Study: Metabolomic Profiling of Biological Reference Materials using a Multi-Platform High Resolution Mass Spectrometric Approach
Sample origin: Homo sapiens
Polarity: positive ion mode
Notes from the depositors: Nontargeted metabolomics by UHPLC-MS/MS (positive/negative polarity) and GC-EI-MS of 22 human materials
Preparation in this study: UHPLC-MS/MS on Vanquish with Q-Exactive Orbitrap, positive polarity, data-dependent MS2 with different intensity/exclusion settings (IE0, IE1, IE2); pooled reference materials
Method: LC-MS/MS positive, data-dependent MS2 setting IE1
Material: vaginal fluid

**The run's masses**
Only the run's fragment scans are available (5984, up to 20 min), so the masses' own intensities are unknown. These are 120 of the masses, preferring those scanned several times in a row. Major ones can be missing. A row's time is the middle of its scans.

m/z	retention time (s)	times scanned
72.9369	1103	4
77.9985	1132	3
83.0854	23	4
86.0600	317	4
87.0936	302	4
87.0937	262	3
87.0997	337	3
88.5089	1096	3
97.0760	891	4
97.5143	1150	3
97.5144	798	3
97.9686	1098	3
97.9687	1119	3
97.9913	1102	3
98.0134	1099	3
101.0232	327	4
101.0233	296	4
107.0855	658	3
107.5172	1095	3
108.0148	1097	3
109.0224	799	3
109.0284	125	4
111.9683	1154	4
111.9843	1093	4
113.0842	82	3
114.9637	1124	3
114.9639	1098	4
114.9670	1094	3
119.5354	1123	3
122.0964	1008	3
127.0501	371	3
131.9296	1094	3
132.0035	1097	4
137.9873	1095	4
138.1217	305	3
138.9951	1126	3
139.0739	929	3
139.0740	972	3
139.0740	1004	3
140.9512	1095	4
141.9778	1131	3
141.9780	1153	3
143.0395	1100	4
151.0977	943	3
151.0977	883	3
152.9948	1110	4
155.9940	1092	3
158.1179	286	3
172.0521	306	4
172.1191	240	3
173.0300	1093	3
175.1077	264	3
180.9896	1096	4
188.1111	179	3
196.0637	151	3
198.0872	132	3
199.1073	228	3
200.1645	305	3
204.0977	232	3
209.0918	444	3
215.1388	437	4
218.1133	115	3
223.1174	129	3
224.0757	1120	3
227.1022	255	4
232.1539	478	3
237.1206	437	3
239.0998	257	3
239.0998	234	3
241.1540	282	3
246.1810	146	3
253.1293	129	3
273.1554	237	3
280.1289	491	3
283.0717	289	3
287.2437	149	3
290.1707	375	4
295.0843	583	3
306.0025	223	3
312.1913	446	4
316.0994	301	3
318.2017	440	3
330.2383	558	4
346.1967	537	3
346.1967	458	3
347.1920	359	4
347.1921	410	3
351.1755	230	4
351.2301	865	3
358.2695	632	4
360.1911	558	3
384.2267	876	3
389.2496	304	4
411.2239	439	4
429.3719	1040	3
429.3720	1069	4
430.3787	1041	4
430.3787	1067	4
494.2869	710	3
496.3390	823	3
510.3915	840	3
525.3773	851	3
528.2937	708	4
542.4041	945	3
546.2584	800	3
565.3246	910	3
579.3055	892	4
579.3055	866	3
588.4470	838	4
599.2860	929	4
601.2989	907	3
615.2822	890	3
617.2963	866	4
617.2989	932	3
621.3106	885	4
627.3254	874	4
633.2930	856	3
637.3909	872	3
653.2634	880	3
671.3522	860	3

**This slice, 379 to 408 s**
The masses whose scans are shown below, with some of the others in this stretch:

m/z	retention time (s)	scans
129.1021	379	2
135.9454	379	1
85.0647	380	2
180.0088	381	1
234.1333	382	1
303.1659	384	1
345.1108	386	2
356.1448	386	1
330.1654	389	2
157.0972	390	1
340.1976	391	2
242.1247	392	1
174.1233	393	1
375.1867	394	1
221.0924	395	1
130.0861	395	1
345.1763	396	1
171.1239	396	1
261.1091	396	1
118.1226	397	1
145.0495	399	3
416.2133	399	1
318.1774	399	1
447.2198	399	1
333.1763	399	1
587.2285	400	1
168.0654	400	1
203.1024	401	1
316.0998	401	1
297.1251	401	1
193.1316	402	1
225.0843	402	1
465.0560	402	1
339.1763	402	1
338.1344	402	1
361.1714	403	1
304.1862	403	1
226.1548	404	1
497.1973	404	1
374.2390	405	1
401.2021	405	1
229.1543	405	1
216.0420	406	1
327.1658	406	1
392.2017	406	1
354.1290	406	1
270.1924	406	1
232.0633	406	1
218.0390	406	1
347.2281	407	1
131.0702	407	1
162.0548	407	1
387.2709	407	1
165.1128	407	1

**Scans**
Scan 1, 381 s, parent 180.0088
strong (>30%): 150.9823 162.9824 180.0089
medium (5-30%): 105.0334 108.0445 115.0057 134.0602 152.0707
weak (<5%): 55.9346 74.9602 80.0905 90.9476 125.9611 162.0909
Ion C5H8Cl2N3+, likely [M+H]+ of C5H7Cl2N3; structure open.
Candidates for C5H7Cl2N3 [M+H]+, with the chance of each: 0.34 (4,5-dichloro-1-methylpyrazol-3-yl)methanamine, Cn1nc(CN)c(Cl)c1Cl; 0.19 2-(2,4-dichloro-1H-imidazol-5-yl)ethanamine, NCCc1[nH]c(Cl)nc1Cl; 0.09 (4,5-dichloro-2-methylpyrazol-3-yl)methanamine, Cn1nc(Cl)c(Cl)c1CN; 0.38 other
Assigned peaks: 115.0057: C4H4ClN2+ (loss of CH4ClN); 150.9823: C4H5Cl2N2+ (loss of CH3N); 162.9824: C5H5Cl2N2+ (loss of NH3); 180.0089: C5H8Cl2N3+ precursor

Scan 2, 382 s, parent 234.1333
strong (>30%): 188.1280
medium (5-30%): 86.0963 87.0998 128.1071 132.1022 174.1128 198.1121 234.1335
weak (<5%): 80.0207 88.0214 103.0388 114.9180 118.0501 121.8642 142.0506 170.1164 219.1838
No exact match. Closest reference: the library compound, CC(C)CC(NC(CCS)C(=O)O)C(=O)O ([M+H]+ 250.1108), shifted by -15.9772 (+O -S). That gives C10H19NO5 ([M+H]+). Treat the relationship as a lead only.
Assigned peaks: 86.0963: C5H12N+ (loss of C5H8O5); 103.0388: C4H7O3+ (loss of C6H13NO2); 118.0501: C4H8NO3+ (loss of C6H12O2); 128.1071: C7H14NO+ (loss of C3H6O4); 132.1022: C6H14NO2+ (loss of C4H6O3); 174.1128: C8H16NO3+ (loss of C2H4O2); 188.1280: C9H18NO3+ (loss of CH2O2); 234.1335: C10H20NO5+ precursor

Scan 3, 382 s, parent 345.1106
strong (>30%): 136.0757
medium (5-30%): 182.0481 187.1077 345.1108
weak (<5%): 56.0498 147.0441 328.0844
Ion C14H21N2O6S+, likely [M+H]+ of C14H20N2O6S; structure open.
Candidates for C14H20N2O6S [M+H]+, with the chance of each: 0.20 CS(=O)(=O)CCC(NC(=O)C(N)Cc1ccc(O)cc1)C(=O)O (in silico); 0.80 other
Assigned peaks: 136.0757: C8H10NO+; 182.0481: C5H12NO4S+ (loss of C9H9NO2); 187.1077: C8H15N2O3+ (loss of C6H6O3S); 345.1108: C14H21N2O6S+ precursor

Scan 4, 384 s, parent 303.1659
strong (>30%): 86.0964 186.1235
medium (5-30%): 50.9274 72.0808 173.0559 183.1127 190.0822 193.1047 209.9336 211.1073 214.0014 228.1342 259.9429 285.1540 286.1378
Ion C12H23N4O5+, likely [M+H]+ of C12H22N4O5; structure open.
Assigned peaks: 72.0808: C4H10N+; 86.0964: C5H12N+; 173.0559: C6H9N2O4+ (loss of C6H14N2O); 183.1127: C9H15N2O2+ (loss of C3H8N2O3); 186.1235: C8H16N3O2+ (loss of C4H7NO3); 190.0822: C6H12N3O4+ (loss of C6H11NO); 211.1073: C10H15N2O3+ (loss of C2H8N2O2); 228.1342: C10H18N3O3+ (loss of C2H5NO2)

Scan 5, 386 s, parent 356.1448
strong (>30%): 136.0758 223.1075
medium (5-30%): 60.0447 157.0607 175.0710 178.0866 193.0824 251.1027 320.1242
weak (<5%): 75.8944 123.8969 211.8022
Tentatively Tyr-Ser-Ser, NC(Cc1ccc(O)cc1)C(=O)NC(CO)C(=O)NC(CO)C(=O)O or a related isomer (C15H21N3O7, [M+H]+).
Candidates for C15H21N3O7 [M+H]+, with the chance of each: 0.41 Tyr-Ser-Ser, NC(Cc1ccc(O)cc1)C(=O)NC(CO)C(=O)NC(CO)C(=O)O; 0.59 other
Assigned peaks: 60.0447: C2H6NO+; 136.0758: C8H10NO+; 157.0607: C6H9N2O3+ (loss of C9H13NO4); 175.0710: C6H11N2O4+ (loss of C9H11NO3); 178.0866: C10H12NO2+ (loss of C5H10N2O5); 193.0824: C6H13N2O5+ (loss of C9H9NO2); 223.1075: C11H15N2O3+ (loss of C4H7NO4); 251.1027: C12H15N2O4+ (loss of C3H7NO3); 320.1242: C15H18N3O5+ (loss of 2 H2O)

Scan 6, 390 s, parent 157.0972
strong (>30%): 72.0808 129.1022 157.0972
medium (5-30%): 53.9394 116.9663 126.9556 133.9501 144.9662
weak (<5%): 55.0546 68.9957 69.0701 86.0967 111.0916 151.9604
The ion is C7H13N2O2+.
Assigned peaks: 55.0546: C4H7+ (loss of C3H6N2O2); 69.0701: C5H9+ (loss of C2H4N2O2); 72.0808: C4H10N+ (loss of C3H3NO2); 129.1022: C6H13N2O+ (loss of CO); 157.0972: C7H13N2O2+ precursor

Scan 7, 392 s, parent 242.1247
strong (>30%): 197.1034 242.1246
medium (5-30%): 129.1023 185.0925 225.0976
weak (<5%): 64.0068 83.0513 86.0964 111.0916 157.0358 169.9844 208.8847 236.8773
Ion C9H16N5O3+, likely [M+H]+ of C9H15N5O3; structure open.
Candidates for C9H15N5O3 [M+H]+, with the chance of each: 0.19 [(4-butyl-2,5-dioxoimidazolidin-4-yl)methylideneamino]urea, CCCCC1(C=NNC(N)=O)NC(=O)NC1=O; 0.81 other
Assigned peaks: 86.0964: C5H12N+ (loss of C4H4N4O3); 129.1023: C6H13N2O+ (loss of C3H3N3O2); 185.0925: C8H13N2O3+ (loss of CH3N3); 197.1034: C8H13N4O2+ (loss of CH3NO); 225.0976: C9H13N4O3+ (loss of NH3); 242.1246: C9H16N5O3+ precursor

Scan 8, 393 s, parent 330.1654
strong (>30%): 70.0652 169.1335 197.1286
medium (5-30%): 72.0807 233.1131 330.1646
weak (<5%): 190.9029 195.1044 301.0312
Likely Pro-Val-Asp, CC(C)C(NC(=O)C1CCCN1)C(=O)NC(CC(=O)O)C(=O)O or a close isomer (C14H23N3O6, [M+H]+).
Assigned peaks: 70.0652: C4H8N+; 72.0807: C4H10N+; 169.1335: C9H17N2O+ (loss of C5H7NO5); 197.1286: C10H17N2O2+ (loss of C4H7NO4); 233.1131: C9H17N2O5+ (loss of C5H7NO); 330.1646: C14H24N3O6+ precursor

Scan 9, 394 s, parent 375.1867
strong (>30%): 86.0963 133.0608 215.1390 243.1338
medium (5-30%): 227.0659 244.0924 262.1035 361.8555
Ion C15H27N4O7+, likely [M+H]+ of C15H26N4O7; structure open.
Assigned peaks: 86.0963: C5H12N+; 133.0608: C4H9N2O3+; 215.1390: C10H19N2O3+ (loss of C5H8N2O4); 227.0659: C9H11N2O5+ (loss of C6H16N2O2); 243.1338: C11H19N2O4+ (loss of C4H8N2O3); 244.0924: C9H14N3O5+ (loss of C6H13NO2); 262.1035: C9H16N3O6+ (loss of C6H11NO)

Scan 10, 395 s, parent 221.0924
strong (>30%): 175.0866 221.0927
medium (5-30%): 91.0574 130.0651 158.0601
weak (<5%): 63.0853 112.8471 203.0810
The ion is C11H13N2O3+.
Assigned peaks: 130.0651: C9H8N+ (loss of C2H5NO3); 158.0601: C10H8NO+ (loss of CH5NO2); 175.0866: C10H11N2O+ (loss of CH2O2); 203.0810: C11H11N2O2+ (loss of H2O); 221.0927: C11H13N2O3+ precursor

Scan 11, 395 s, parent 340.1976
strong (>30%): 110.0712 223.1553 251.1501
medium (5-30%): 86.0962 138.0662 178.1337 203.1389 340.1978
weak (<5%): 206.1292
Tentatively CC(C)CC(NC(=O)C(N)Cc1cnc[nH]1)C(=O)NC(C)C(=O)O or a related isomer (C15H25N5O4, [M+H]+).
Candidates for C15H25N5O4 [M+H]+, with the chance of each: 0.09 CC(C)CC(NC(=O)C(N)Cc1cnc[nH]1)C(=O)NC(C)C(=O)O; 0.05 CCC(C)C(NC(=O)C(N)Cc1cnc[nH]1)C(=O)NC(C)C(=O)O; 0.86 other
Assigned peaks: 86.0962: C5H12N+; 110.0712: C5H8N3+; 138.0662: C6H8N3O+; 178.1337: C10H16N3+ (loss of C5H10N2O4); 203.1389: C9H19N2O3+ (loss of C6H7N3O); 223.1553: C11H19N4O+ (loss of C4H7NO3); 251.1501: C12H19N4O2+ (loss of C3H7NO2); 340.1978: C15H26N5O4+ precursor

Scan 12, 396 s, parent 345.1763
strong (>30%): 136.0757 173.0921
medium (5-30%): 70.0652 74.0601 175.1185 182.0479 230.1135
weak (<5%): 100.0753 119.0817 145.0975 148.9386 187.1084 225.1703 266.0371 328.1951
The ion is C14H25N4O6+.
Assigned peaks: 70.0652: C4H8N+; 74.0601: C3H8NO+; 136.0757: C8H10NO+; 173.0921: C7H13N2O3+ (loss of C7H12N2O3); 175.1185: C6H15N4O2+ (loss of C8H10O4); 182.0479: C11H6N2O+•; 225.1703: C11H21N4O+ (loss of C3H4O5); 230.1135: C9H16N3O4+ (loss of C5H9NO2)

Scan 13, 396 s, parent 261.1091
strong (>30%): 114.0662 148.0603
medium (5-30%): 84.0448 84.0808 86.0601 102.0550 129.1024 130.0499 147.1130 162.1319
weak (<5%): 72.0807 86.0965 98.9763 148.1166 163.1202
Tentative composition C13H18NaO4+. This spectrum alone may not be enough to confirm it.

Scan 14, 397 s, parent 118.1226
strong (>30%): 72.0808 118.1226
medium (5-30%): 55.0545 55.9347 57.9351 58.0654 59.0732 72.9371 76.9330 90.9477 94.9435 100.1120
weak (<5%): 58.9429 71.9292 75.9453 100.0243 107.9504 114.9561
The ion is C6H16NO+.
Candidates for C6H15NO [M+H]+, with the chance of each: 0.27 N,N-Diethylethanolamine, CCN(CC)CCO; 0.73 other
Assigned peaks: 55.0545: C4H7+; 58.0654: C3H8N+ (loss of C3H8O); 72.0808: C4H10N+ (loss of C2H6O); 100.1120: C6H14N+ (loss of H2O); 118.1226: C6H16NO+ precursor

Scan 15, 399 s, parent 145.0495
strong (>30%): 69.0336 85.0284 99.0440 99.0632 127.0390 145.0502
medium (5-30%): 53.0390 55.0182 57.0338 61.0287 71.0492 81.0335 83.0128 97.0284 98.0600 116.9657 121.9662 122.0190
Level 3: related to the [M+H-H2O]+ ion of Monomethyl glutaric acid, COC(=O)CCCC(=O)O, with +O (+15.9949 Da). That gives C6H9O4+. Reads as an extra oxygen (hydroxylated or oxidized form). The link is tentative.
Assigned peaks: 53.0390: C4H5+ (loss of C2H4O4); 55.0182: C3H3O+ (loss of C3H6O3); 57.0338: C3H5O+ (loss of C3H4O3); 61.0287: C2H5O2+ (loss of C4H4O2); 69.0336: C4H5O+ (loss of C2H4O3); 71.0492: C4H7O+ (loss of C2H2O3); 81.0335: C5H5O+ (loss of CH2O2 + H2O); 85.0284: C4H5O2+ (loss of C2H4O2); 97.0284: C5H5O2+ (loss of CH4O2); 99.0440: C5H7O2+ (loss of CH2O2); 127.0390: C6H7O3+ (loss of H2O); 145.0502: C6H9O4+ precursor

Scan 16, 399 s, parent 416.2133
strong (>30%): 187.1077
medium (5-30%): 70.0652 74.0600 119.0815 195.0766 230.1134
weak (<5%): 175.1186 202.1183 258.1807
Tentative composition C17H30N5O7+. This ion alone may not settle the call.
Assigned peaks: 70.0652: C4H8N+; 74.0600: C3H8NO+; 119.0815: C4H11N2O2+; 187.1077: C8H15N2O3+; 195.0766: C9H11N2O3+; 230.1134: C9H16N3O4+ (loss of C8H14N2O3)

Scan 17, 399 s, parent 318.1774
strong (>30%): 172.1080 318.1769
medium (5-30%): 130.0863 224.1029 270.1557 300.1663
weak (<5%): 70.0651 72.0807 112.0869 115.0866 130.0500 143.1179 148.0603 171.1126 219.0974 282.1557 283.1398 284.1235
Ion C12H24N5O5+, likely [M+H]+ of C12H23N5O5; structure open.
Assigned peaks: 70.0651: C4H8N+; 72.0807: C4H10N+; 112.0869: C5H10N3+; 115.0866: C5H11N2O+; 130.0500: C5H8NO3+ (loss of C7H16N4O2); 130.0863: C6H12NO2+ (loss of C6H12N4O3); 143.1179: C7H15N2O+ (loss of C5H9N3O4); 148.0603: C5H10NO4+ (loss of C7H14N4O); 171.1126: C8H15N2O2+ (loss of C4H9N3O3); 172.1080: C7H14N3O2+ (loss of C5H10N2O3); 219.0974: C8H15N2O5+ (loss of C4H9N3); 224.1029: C10H14N3O3+; 270.1557: C11H20N5O3+ (loss of CH4O2); 282.1557: C12H20N5O3+ (loss of 2 H2O); 283.1398: C12H19N4O4+ (loss of H2O + NH3); 300.1663: C12H22N5O4+ (loss of H2O); 318.1769: C12H24N5O5+ precursor

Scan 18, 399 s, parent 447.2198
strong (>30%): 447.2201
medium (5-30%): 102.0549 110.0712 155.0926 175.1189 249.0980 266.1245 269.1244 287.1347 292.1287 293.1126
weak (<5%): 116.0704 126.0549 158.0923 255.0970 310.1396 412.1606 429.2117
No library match. Tentative formulas, best first: C17H31N6O8+ 0.11. Low-mass fragments fit 158.0923 C6H12N3O2+, 155.0926 C6H11N4O+, 126.0549 C6H8NO2+, 116.0704 C5H10NO2+, 110.0712 C5H8N3+, 102.0549 C4H8NO2+. Possible markers: 110.0712 (histidine immonium).

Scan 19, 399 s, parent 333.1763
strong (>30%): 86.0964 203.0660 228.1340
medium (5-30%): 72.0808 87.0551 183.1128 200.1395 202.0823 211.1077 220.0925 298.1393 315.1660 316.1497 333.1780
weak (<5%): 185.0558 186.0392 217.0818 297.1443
Ion C13H25N4O6+, likely [M+H]+ of C13H24N4O6; structure open.
Assigned peaks: 72.0808: C4H10N+; 86.0964: C5H12N+; 87.0551: C3H7N2O+; 183.1128: C9H15N2O2+ (loss of C4H10N2O4); 185.0558: C7H9N2O4+ (loss of C6H16N2O2); 200.1395: C9H18N3O2+ (loss of C4H7NO4); 202.0823: C7H12N3O4+ (loss of C6H13NO2); 203.0660: C7H11N2O5+ (loss of C6H14N2O); 211.1077: C10H15N2O3+ (loss of C3H10N2O3); 220.0925: C7H14N3O5+ (loss of C6H11NO); 228.1340: C10H18N3O3+ (loss of C3H7NO3); 298.1393: C13H20N3O5+ (loss of H2O + NH3); 315.1660: C13H23N4O5+ (loss of H2O); 316.1497: C13H22N3O6+ (loss of NH3); 333.1780: C13H25N4O6+ precursor

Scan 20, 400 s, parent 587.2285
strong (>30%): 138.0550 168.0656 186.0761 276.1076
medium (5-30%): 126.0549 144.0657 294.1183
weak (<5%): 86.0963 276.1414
The ion is C22H39N2O16+.
Assigned peaks: 126.0549: C6H8NO2+; 138.0550: C7H8NO2+; 144.0657: C6H10NO3+; 168.0656: C8H10NO3+; 186.0761: C8H12NO4+; 276.1076: C11H18NO7+; 294.1183: C11H20NO8+

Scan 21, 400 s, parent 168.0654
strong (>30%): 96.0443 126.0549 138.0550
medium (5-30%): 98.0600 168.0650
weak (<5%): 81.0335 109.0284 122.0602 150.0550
Level 3: related to the [M+H-2H2O]+ ion of N-Acetyl-D-Mannosamine, CC(=O)NC(C=O)C(O)C(O)C(O)CO, with -H2O (-18.0106 Da). That gives C8H10NO3+. The formula is firmer than the structure.
Assigned peaks: 81.0335: C5H5O+ (loss of C3H5NO2); 96.0443: C5H6NO+ (loss of C3H4O2); 98.0600: C5H8NO+ (loss of C3H2O2); 109.0284: C6H5O2+ (loss of C2H5NO); 126.0549: C6H8NO2+ (loss of C2H2O); 138.0550: C7H8NO2+ (loss of CH2O); 150.0550: C8H8NO2+ (loss of H2O); 168.0650: C8H10NO3+ precursor

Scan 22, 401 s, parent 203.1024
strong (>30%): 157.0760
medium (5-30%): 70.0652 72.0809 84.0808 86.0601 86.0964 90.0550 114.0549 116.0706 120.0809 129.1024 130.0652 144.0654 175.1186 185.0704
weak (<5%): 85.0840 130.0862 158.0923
The ion is C8H15N2O4+.

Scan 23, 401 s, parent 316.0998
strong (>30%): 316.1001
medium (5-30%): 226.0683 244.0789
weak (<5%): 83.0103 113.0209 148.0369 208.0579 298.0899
Neutral formula C11H19NO8 ([M+Na]+); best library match N-Acetylmuramic Acid, SMILES CC(O)=NC1C(O)OC(CO)C(O)C1OC(C)C(=O)O. Stereochemistry is not determined.
Assigned peaks: 83.0103: C2H4NaO2+; 113.0209: C3H6NaO3+; 148.0369: C6H7NNaO2+ (loss of C5H12O6); 208.0579: C8H11NNaO4+ (loss of C3H8O4); 226.0683: C8H13NNaO5+ (loss of C3H6O3); 244.0789: C8H15NNaO6+ (loss of C3H4O2); 298.0899: C11H17NNaO7+ (loss of H2O); 316.1001: C11H19NNaO8+ precursor

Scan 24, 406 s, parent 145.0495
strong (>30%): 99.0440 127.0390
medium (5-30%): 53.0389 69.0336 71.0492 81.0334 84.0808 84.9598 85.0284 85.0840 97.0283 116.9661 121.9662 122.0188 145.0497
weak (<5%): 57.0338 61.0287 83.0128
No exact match. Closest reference: Monomethyl glutaric acid, COC(=O)CCCC(=O)O ([M+H-H2O]+ 129.0546), shifted by +15.9949 (+O). Ion formula C6H9O4+. Treat the relationship as a lead only.
Assigned peaks: 53.0389: C4H5+ (loss of C2H4O4); 57.0338: C3H5O+ (loss of C3H4O3); 61.0287: C2H5O2+ (loss of C4H4O2); 69.0336: C4H5O+ (loss of C2H4O3); 71.0492: C4H7O+ (loss of C2H2O3); 81.0334: C5H5O+ (loss of CH2O2 + H2O); 85.0284: C4H5O2+ (loss of C2H4O2); 97.0283: C5H5O2+ (loss of CH4O2); 99.0440: C5H7O2+ (loss of CH2O2); 127.0390: C6H7O3+ (loss of H2O); 145.0497: C6H9O4+ precursor

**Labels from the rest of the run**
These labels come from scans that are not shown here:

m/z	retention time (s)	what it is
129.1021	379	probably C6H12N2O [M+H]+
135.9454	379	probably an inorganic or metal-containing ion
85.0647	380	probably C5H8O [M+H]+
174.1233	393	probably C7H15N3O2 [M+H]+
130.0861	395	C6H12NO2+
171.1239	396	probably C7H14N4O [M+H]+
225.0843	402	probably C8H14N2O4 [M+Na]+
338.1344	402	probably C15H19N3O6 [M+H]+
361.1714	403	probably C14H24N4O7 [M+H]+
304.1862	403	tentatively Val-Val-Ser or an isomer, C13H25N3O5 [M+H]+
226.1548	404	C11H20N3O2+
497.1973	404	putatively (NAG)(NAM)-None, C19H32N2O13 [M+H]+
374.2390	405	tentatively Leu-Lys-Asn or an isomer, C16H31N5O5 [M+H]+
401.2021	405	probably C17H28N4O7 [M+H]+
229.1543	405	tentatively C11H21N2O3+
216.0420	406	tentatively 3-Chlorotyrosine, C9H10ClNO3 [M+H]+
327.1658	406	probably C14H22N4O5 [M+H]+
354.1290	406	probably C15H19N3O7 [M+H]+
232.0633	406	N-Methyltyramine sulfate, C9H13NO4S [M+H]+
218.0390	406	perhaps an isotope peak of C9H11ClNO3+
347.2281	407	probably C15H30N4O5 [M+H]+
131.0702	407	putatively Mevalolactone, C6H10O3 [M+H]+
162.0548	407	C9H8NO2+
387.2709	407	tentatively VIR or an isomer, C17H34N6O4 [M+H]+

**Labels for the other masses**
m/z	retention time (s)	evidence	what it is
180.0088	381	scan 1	probably C5H7Cl2N3 [M+H]+
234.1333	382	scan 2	probably C10H19NO5 [M+H]+
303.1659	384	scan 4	probably C12H22N4O5 [M+H]+
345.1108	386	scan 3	probably C14H20N2O6S [M+H]+
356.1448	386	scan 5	tentatively Tyr-Ser-Ser or an isomer, C15H21N3O7 [M+H]+
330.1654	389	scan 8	likely Pro-Val-Asp or an isomer, C14H23N3O6 [M+H]+
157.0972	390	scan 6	C7H13N2O2+
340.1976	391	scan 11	tentatively CC(C)CC(NC(=O)C(N)Cc1cnc[nH]1)C(=O)NC(C)C(=O)O or an isomer, C15H25N5O4 [M+H]+
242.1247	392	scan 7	probably C9H15N5O3 [M+H]+
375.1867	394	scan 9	probably C15H26N4O7 [M+H]+
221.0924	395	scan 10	C11H13N2O3+
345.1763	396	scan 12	C14H25N4O6+
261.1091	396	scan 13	tentatively C13H18NaO4+
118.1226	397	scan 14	C6H16NO+
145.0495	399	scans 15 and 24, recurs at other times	C6H9O4+ (perhaps background, or a peak's tail)
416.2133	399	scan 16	tentatively C17H30N5O7+
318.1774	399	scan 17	probably C12H23N5O5 [M+H]+
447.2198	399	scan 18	unknown
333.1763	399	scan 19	probably C13H24N4O6 [M+H]+
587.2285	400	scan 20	C22H39N2O16+
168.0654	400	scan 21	C8H10NO3+
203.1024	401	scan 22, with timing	probably [M+H]+ of the molecule that gives 225.0843 (C8H14N2O4)
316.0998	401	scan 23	putatively N-Acetylmuramic Acid, C11H19NO8 [M+Na]+
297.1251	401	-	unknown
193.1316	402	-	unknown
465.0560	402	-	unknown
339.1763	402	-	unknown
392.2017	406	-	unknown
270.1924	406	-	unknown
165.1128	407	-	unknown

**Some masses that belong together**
- At 402 s, 2 masses probably come from one molecule, C8H14N2O4: 225.0843 [M+Na]+ and 203.1024 [M+H]+.